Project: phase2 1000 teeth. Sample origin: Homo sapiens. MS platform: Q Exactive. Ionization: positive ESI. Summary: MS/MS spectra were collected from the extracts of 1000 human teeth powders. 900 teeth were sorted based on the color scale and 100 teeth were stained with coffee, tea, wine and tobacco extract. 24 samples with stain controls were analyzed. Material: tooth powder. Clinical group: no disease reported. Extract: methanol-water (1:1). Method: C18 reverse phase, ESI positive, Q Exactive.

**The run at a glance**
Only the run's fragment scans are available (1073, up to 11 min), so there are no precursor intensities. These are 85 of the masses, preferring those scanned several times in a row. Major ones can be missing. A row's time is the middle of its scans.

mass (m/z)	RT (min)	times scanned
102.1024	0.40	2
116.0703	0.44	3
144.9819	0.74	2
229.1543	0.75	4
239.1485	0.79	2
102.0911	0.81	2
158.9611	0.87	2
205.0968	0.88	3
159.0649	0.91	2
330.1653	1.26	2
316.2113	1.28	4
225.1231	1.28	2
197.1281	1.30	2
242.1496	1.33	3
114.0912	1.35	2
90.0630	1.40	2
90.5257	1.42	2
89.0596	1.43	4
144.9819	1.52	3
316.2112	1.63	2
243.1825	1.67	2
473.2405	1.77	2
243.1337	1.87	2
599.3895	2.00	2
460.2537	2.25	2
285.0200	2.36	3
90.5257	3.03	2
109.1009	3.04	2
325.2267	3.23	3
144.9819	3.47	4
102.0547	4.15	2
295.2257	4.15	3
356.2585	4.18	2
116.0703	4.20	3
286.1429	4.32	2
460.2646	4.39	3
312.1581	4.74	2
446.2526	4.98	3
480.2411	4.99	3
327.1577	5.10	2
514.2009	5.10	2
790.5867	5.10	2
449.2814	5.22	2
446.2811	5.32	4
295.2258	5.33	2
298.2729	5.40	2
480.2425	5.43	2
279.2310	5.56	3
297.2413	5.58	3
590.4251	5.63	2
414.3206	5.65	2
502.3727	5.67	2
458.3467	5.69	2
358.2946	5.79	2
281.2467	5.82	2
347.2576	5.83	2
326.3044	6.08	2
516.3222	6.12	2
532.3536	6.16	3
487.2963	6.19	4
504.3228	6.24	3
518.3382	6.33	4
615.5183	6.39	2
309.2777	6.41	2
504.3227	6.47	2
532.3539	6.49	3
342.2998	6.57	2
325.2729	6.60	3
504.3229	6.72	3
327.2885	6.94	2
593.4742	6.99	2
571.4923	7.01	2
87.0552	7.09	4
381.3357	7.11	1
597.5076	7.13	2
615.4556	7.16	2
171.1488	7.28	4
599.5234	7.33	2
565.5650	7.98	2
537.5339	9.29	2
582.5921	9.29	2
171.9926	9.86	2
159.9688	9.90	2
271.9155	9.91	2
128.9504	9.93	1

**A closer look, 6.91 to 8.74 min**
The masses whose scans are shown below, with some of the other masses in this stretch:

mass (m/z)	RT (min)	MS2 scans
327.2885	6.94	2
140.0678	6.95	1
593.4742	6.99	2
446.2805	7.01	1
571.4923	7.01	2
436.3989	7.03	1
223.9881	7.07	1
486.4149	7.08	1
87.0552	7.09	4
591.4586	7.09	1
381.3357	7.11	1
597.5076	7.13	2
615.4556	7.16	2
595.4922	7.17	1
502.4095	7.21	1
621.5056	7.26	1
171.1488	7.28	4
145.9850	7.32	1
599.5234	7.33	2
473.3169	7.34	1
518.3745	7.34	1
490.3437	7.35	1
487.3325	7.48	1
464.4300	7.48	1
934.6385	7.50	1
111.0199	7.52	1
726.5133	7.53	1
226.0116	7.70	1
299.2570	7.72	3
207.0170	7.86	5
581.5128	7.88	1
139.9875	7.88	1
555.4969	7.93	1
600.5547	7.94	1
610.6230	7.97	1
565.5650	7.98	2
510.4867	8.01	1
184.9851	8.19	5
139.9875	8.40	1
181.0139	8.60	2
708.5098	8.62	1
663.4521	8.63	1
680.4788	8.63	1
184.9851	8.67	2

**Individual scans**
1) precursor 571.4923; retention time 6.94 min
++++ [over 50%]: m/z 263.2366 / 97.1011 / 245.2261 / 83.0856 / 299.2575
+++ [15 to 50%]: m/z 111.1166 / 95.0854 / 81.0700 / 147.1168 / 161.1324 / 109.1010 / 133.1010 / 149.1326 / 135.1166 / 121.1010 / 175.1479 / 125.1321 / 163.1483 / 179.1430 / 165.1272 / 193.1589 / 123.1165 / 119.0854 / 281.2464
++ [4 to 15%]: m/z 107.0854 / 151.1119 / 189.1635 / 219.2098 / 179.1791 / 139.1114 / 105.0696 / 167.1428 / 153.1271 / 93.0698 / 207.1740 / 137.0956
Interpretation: Ion formula C34H67O6+; adduct and structure open. Another ion of the same compound would help confirm this. (p = 0.95).
Assigned peaks: 299.2575 = C18H35O3+; 281.2464 = C18H33O2+; 263.2366 = C18H31O+; 245.2261 = C18H29+; 219.2098 = C16H27+; 207.1740 = C14H23O+; 193.1589 = C13H21O+; 189.1635 = C14H21+; 179.1791 = C13H23+; 179.1430 = C12H19O+; 175.1479 = C13H19+; 167.1428 = C11H19O+; 165.1272 = C11H17O+; 163.1483 = C12H19+; 161.1324 = C12H17+; 153.1271 = C10H17O+; 151.1119 = C10H15O+; 149.1326 = C11H17+; 147.1168 = C11H15+; 139.1114 = C9H15O+; 137.0956 = C9H13O+; 135.1166 = C10H15+; 133.1010 = C10H13+; 125.1321 = C9H17+; 123.1165 = C9H15+; 121.1010 = C9H13+; 119.0854 = C9H11+; 111.1166 = C8H15+; 109.1010 = C8H13+; 107.0854 = C8H11+; 105.0696 = C8H9+; 97.1011 = C7H13+; 95.0854 = C7H11+; 93.0698 = C7H9+; 83.0856 = C6H11+; 81.0700 = C6H9+

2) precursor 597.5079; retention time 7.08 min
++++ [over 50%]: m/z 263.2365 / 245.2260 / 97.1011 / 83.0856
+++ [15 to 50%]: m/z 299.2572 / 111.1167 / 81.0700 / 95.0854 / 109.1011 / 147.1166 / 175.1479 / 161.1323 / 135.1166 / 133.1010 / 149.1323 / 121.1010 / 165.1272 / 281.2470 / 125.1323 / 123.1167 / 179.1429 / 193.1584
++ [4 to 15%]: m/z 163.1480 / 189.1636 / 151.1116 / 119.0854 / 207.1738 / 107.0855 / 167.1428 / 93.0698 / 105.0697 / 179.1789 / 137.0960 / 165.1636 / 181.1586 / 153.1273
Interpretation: Ion formula C36H69O6+; adduct and structure open. (p = 0.92). Class: Fatty Acyls.
Assigned peaks: 299.2572 = C18H35O3+; 281.2470 = C18H33O2+; 263.2365 = C18H31O+; 245.2260 = C18H29+; 207.1738 = C14H23O+; 193.1584 = C13H21O+; 189.1636 = C14H21+; 181.1586 = C12H21O+; 179.1789 = C13H23+; 179.1429 = C12H19O+; 175.1479 = C13H19+; 167.1428 = C11H19O+; 165.1636 = C12H21+; 165.1272 = C11H17O+; 163.1480 = C12H19+; 161.1323 = C12H17+; 153.1273 = C10H17O+; 151.1116 = C10H15O+; 149.1323 = C11H17+; 147.1166 = C11H15+; 137.0960 = C9H13O+; 135.1166 = C10H15+; 133.1010 = C10H13+; 125.1323 = C9H17+; 123.1167 = C9H15+; 121.1010 = C9H13+; 119.0854 = C9H11+; 111.1167 = C8H15+; 109.1011 = C8H13+; 107.0855 = C8H11+; 105.0697 = C8H9+; 97.1011 = C7H13+; 95.0854 = C7H11+; 93.0698 = C7H9+; 83.0856 = C6H11+; 81.0700 = C6H9+

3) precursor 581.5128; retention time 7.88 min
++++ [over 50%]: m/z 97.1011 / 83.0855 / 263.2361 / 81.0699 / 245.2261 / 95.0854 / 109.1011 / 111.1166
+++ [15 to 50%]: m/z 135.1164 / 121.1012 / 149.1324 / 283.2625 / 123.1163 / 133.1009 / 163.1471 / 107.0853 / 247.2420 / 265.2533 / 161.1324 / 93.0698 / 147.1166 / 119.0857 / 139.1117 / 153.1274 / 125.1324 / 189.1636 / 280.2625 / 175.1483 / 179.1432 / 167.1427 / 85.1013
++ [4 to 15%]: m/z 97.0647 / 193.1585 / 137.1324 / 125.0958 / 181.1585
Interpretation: Best ion formula, uncertain: C36H69O5+. (p = 0.72).
Assigned peaks: 283.2625 = C18H35O2+; 265.2533 = C18H33O+; 263.2361 = C18H31O+; 247.2420 = C18H31+; 245.2261 = C18H29+; 193.1585 = C13H21O+; 189.1636 = C14H21+; 181.1585 = C12H21O+; 179.1432 = C12H19O+; 175.1483 = C13H19+; 167.1427 = C11H19O+; 163.1471 = C12H19+; 161.1324 = C12H17+; 153.1274 = C10H17O+; 149.1324 = C11H17+; 147.1166 = C11H15+; 139.1117 = C9H15O+; 137.1324 = C10H17+; 135.1164 = C10H15+; 133.1009 = C10H13+; 125.1324 = C9H17+; 125.0958 = C8H13O+; 123.1163 = C9H15+; 121.1012 = C9H13+; 119.0857 = C9H11+; 111.1166 = C8H15+; 109.1011 = C8H13+; 107.0853 = C8H11+; 97.1011 = C7H13+; 97.0647 = C6H9O+; 95.0854 = C7H11+; 93.0698 = C7H9+; 85.1013 = C6H13+; 83.0855 = C6H11+; 81.0699 = C6H9+

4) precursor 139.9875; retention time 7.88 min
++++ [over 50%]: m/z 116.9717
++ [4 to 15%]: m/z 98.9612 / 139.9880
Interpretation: Reads as inorganic or metal-containing ion. (p = 0.80)

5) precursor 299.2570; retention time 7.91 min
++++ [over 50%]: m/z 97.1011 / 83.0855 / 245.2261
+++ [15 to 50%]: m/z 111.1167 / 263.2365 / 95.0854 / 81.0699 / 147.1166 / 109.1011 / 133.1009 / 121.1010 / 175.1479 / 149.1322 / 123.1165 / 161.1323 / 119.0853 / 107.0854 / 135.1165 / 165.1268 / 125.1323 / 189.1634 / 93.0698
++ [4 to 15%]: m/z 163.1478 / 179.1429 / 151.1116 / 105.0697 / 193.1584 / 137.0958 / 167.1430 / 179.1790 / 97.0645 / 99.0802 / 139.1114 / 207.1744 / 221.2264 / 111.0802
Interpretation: C18H35O3+; most likely C18H34O3 as [M+H]+. No structure assigned. (p = 0.79).
Structure candidates for C18H34O3 [M+H]+, most likely first: FA 18:1+1O, CCCCCCCCC1OC1CCCCCCCC(=O)O 31%; 10-Oxooctadecanoic acid, CCCCCCCCC(=O)CCCCCCCCC(=O)O 5%; 12-Oxooctadecanoic acid, CCCCCCC(=O)CCCCCCCCCCC(=O)O 4%; none of these 60%
Assigned peaks: 263.2365 = C18H31O+ (2 H2O lost); 245.2261 = C18H29+ (3 H2O lost); 221.2264 = C16H29+ (C2H6O3 lost); 179.1790 = C13H23+; 167.1430 = C11H19O+; 163.1478 = C12H19+; 161.1323 = C12H17+; 151.1116 = C10H15O+; 149.1322 = C11H17+; 147.1166 = C11H15+; 139.1114 = C9H15O+; 137.0958 = C9H13O+; 135.1165 = C10H15+; 133.1009 = C10H13+; 125.1323 = C9H17+; 123.1165 = C9H15+; 121.1010 = C9H13+; 119.0853 = C9H11+; 111.1167 = C8H15+; 111.0802 = C7H11O+; 109.1011 = C8H13+; 107.0854 = C8H11+; 105.0697 = C8H9+; 99.0802 = C6H11O+; 97.1011 = C7H13+; 97.0645 = C6H9O+; 95.0854 = C7H11+; 93.0698 = C7H9+; 83.0855 = C6H11+; 81.0699 = C6H9+

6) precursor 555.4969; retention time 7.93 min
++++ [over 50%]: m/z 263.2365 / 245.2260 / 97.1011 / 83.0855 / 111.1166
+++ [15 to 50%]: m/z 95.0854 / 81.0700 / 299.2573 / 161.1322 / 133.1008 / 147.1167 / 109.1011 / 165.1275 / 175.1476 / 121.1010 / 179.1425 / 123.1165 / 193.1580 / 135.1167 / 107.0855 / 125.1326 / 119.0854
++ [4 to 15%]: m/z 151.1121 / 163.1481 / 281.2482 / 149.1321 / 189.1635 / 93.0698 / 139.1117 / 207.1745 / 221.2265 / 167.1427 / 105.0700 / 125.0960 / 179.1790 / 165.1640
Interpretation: C34H67O5+; most likely C34H66O5 as [M+H]+. No structure assigned. (p = 0.80).
Assigned peaks: 299.2573 = C18H35O3+; 281.2482 = C18H33O2+; 263.2365 = C18H31O+; 245.2260 = C18H29+; 221.2265 = C16H29+; 207.1745 = C14H23O+; 193.1580 = C13H21O+; 189.1635 = C14H21+; 179.1790 = C13H23+; 179.1425 = C12H19O+; 175.1476 = C13H19+; 167.1427 = C11H19O+; 165.1640 = C12H21+; 165.1275 = C11H17O+; 163.1481 = C12H19+; 161.1322 = C12H17+; 151.1121 = C10H15O+; 149.1321 = C11H17+; 147.1167 = C11H15+; 139.1117 = C9H15O+; 135.1167 = C10H15+; 133.1008 = C10H13+; 125.1326 = C9H17+; 125.0960 = C8H13O+; 123.1165 = C9H15+; 121.1010 = C9H13+; 119.0854 = C9H11+; 111.1166 = C8H15+; 109.1011 = C8H13+; 107.0855 = C8H11+; 105.0700 = C8H9+; 97.1011 = C7H13+; 95.0854 = C7H11+; 93.0698 = C7H9+; 83.0855 = C6H11+; 81.0700 = C6H9+

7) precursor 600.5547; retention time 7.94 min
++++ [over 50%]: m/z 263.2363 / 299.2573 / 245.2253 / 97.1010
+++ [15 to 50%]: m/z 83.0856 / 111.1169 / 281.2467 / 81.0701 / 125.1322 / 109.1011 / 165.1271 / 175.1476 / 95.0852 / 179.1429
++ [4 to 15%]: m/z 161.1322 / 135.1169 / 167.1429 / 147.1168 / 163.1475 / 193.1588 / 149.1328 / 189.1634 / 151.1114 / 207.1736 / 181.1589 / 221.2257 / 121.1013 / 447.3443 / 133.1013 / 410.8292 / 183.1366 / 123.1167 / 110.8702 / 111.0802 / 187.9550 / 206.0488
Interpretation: C36H74NO5+; most likely C36H70O5 as [M+NH4]+. No structure assigned. (p = 0.98). Class: Fatty Acyls.
Assigned peaks: 299.2573 = C18H35O3+; 281.2467 = C18H33O2+; 263.2363 = C18H31O+; 245.2253 = C18H29+; 221.2257 = C16H29+; 207.1736 = C14H23O+; 193.1588 = C13H21O+; 189.1634 = C14H21+; 181.1589 = C12H21O+; 179.1429 = C12H19O+; 175.1476 = C13H19+; 167.1429 = C11H19O+; 165.1271 = C11H17O+; 163.1475 = C12H19+; 161.1322 = C12H17+; 151.1114 = C10H15O+; 149.1328 = C11H17+; 147.1168 = C11H15+; 135.1169 = C10H15+; 133.1013 = C10H13+; 125.1322 = C9H17+; 123.1167 = C9H15+; 121.1013 = C9H13+; 111.1169 = C8H15+; 111.0802 = C7H11O+; 109.1011 = C8H13+; 97.1010 = C7H13+; 95.0852 = C7H11+; 83.0856 = C6H11+; 81.0701 = C6H9+

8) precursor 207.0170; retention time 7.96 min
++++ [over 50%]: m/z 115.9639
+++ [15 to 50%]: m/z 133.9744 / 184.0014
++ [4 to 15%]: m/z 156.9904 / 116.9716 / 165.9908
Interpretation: Reads as inorganic or metal-containing ion. A better scan would help confirm this. (p = 0.78)

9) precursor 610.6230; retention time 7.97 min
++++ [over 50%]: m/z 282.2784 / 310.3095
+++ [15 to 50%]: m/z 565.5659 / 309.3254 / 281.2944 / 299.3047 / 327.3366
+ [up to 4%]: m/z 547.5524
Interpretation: Ranked ion formulas (unconfirmed): C38H80N3O2+ 0.81. The first would be C38H79N3O2 as [M+H]+. Under C38H80N3O2+: peaks explained: 565.5659 C36H73N2O2+, 327.3366 C20H43N2O+, 310.3095 C20H40NO+, 309.3254 C20H41N2+, 299.3047 C18H39N2O+, 282.2784 C18H36NO+, 281.2944 C18H37N2+. Losses from the precursor: C2H7N to 565.5659.

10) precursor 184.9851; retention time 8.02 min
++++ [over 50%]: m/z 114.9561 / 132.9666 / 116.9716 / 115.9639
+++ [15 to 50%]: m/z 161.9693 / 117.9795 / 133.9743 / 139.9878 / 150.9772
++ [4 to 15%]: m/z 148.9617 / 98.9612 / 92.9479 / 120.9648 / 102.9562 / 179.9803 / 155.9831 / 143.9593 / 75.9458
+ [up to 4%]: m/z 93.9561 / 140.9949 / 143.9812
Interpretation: Reads as inorganic or metal-containing ion. (p = 0.80)

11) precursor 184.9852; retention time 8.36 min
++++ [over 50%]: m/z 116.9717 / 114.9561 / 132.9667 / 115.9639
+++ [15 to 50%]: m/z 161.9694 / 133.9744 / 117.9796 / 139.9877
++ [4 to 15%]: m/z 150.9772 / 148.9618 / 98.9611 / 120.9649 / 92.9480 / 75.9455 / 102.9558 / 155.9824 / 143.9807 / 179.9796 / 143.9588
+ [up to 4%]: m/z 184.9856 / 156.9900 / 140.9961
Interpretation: Reads as inorganic or metal-containing ion. (p = 0.80)

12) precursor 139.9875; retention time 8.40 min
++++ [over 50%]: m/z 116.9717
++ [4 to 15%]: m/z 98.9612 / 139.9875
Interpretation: Reads as inorganic or metal-containing ion. (p = 0.80)

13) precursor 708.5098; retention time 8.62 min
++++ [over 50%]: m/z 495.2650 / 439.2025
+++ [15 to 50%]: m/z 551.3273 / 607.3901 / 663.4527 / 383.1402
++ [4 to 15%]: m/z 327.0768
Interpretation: Best ion formula, uncertain: C45H71ClNO3+. A better scan would help confirm this. (p = 0.76).
Assigned peaks: 663.4527 = C43H64ClO3+ (C2H7N lost); 607.3901 = C39H56ClO3+; 551.3273 = C35H48ClO3+; 495.2650 = C31H40ClO3+; 439.2025 = C27H32ClO3+; 383.1402 = C23H24ClO3+; 327.0768 = C19H16ClO3+

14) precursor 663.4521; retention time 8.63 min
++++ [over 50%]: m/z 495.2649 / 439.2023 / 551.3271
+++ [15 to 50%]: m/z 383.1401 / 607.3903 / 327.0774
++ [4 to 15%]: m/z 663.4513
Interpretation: Neutral formula C42H63O4P ([M+H]+); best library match Tris(2,4-di-tert-butylphenyl)phosphate, SMILES CC(C)(C)c1ccc(OP(=O)(Oc2ccc(C(C)(C)C)cc2C(C)(C)C)Oc2ccc(C(C)(C)C)cc2C(C)(C)C)c(C(C)(C)C)c1.
Assigned peaks: 663.4513 = C42H64O4P+ (precursor); 607.3903 = C38H56O4P+ (C4H8 lost); 551.3271 = C34H48O4P+; 495.2649 = C30H40O4P+; 439.2023 = C26H32O4P+; 383.1401 = C22H24O4P+

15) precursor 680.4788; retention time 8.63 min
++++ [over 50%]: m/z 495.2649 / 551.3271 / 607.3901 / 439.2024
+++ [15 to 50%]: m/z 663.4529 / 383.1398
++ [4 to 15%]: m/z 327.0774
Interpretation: Appears at about the same time as scan 14, and together they fit one molecule, C42H63O4P, as [M+H]+ there and [M+NH4]+ here. [M+NH4]+ of C42H63O4P, probably Tris(2,4-di-tert-butylphenyl)phosphate, CC(C)(C)c1ccc(OP(=O)(Oc2ccc(C(C)(C)C)cc2C(C)(C)C)Oc2ccc(C(C)(C)C)cc2C(C)(C)C)c(C(C)(C)C)c1. (p = 0.84). Class: Organic phosphoric acids and derivatives.
Structure candidates for C42H63O4P [M+NH4]+, most likely first: Tris(2,4-di-tert-butylphenyl)phosphate, CC(C)(C)c1ccc(OP(=O)(Oc2ccc(C(C)(C)C)cc2C(C)(C)C)Oc2ccc(C(C)(C)C)cc2C(C)(C)C)c(C(C)(C)C)c1 84%; none of these 16%
Assigned peaks: 663.4529 = C42H64O4P+ (NH3 lost); 607.3901 = C38H56O4P+ (C4H11N lost); 551.3271 = C34H48O4P+; 495.2649 = C30H40O4P+; 439.2024 = C26H32O4P+; 383.1398 = C22H24O4P+; 327.0774 = C18H16O4P+

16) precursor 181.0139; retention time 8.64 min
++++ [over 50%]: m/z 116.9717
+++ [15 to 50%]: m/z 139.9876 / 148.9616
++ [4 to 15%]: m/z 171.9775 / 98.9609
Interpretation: Reads as inorganic or metal-containing ion. (p = 0.80)

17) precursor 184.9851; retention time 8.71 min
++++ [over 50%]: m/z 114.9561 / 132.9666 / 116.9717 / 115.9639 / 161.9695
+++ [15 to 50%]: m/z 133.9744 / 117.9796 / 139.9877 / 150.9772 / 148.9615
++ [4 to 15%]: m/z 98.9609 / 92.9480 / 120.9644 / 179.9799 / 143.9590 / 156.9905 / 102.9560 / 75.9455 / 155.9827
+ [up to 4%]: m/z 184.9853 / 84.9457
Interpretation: Reads as inorganic or metal-containing ion. (p = 0.80)

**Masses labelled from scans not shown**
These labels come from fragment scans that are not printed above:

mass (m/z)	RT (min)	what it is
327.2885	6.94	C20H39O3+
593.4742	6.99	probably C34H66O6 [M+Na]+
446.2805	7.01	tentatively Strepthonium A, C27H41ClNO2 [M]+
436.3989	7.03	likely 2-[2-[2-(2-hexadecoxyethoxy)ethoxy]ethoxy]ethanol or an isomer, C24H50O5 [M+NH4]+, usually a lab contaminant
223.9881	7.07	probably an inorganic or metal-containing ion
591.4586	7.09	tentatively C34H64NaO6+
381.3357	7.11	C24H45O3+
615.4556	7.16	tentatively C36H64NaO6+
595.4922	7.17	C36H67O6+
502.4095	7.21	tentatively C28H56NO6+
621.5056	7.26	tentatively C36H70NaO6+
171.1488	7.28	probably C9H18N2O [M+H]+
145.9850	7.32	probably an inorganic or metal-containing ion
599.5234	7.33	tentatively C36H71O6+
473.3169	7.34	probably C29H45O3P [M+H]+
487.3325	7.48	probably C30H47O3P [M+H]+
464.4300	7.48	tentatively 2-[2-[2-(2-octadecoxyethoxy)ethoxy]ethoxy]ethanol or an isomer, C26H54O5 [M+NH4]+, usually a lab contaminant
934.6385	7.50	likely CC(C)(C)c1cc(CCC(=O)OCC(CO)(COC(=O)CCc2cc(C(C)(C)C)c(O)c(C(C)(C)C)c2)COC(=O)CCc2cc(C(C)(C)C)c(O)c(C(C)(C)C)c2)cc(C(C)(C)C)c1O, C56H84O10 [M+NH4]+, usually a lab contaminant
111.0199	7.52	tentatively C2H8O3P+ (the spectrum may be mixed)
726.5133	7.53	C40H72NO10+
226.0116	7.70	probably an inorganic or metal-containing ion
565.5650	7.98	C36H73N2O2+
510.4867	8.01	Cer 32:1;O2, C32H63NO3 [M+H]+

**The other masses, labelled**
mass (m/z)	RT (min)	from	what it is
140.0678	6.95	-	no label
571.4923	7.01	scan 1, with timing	probably [M+H]+ of the molecule that gives 593.4742 (C34H66O6)
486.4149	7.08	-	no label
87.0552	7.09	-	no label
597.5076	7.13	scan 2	C36H69O6+
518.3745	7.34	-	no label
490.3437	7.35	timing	probably [M+NH4]+ of the molecule that gives 473.3169 (C29H45O3P)
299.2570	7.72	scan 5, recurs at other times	probably C18H34O3 [M+H]+ (perhaps background, or a peak's tail)
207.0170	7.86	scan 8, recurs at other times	probably an inorganic or metal-containing ion (perhaps background, or a peak's tail)
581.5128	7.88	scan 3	tentatively C36H69O5+
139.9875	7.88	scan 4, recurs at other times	probably an inorganic or metal-containing ion (perhaps background, or a peak's tail)
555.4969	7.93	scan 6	probably C34H66O5 [M+H]+
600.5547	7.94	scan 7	probably C36H70O5 [M+NH4]+
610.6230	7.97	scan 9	no label
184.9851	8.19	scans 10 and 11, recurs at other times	probably an inorganic or metal-containing ion (perhaps background, or a peak's tail)
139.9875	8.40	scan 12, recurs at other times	probably an inorganic or metal-containing ion (perhaps background, or a peak's tail)
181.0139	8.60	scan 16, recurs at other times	probably an inorganic or metal-containing ion (perhaps background, or a peak's tail)
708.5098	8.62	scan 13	tentatively C45H71ClNO3+
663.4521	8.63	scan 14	putatively Tris(2,4-di-tert-butylphenyl)phosphate, C42H63O4P [M+H]+, usually a lab contaminant
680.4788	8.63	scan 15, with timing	probably [M+NH4]+ of the molecule that gives 663.4521 (putatively Tris(2,4-di-tert-butylphenyl)phosphate), usually a lab contaminant
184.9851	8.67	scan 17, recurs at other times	probably an inorganic or metal-containing ion (perhaps background, or a peak's tail)

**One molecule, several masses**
- At 6.99 min, 2 masses probably come from one molecule, C34H66O6: 593.4742 [M+Na]+ and 571.4923 [M+H]+.
- At 7.34 min, 2 masses probably come from one molecule, C29H45O3P: 473.3169 [M+H]+ and 490.3437 [M+NH4]+.
- At 8.63 min, 2 masses probably come from one molecule, putatively Tris(2,4-di-tert-butylphenyl)phosphate (C42H63O4P), usually a lab contaminant: 663.4521 [M+H]+ and 680.4788 [M+NH4]+.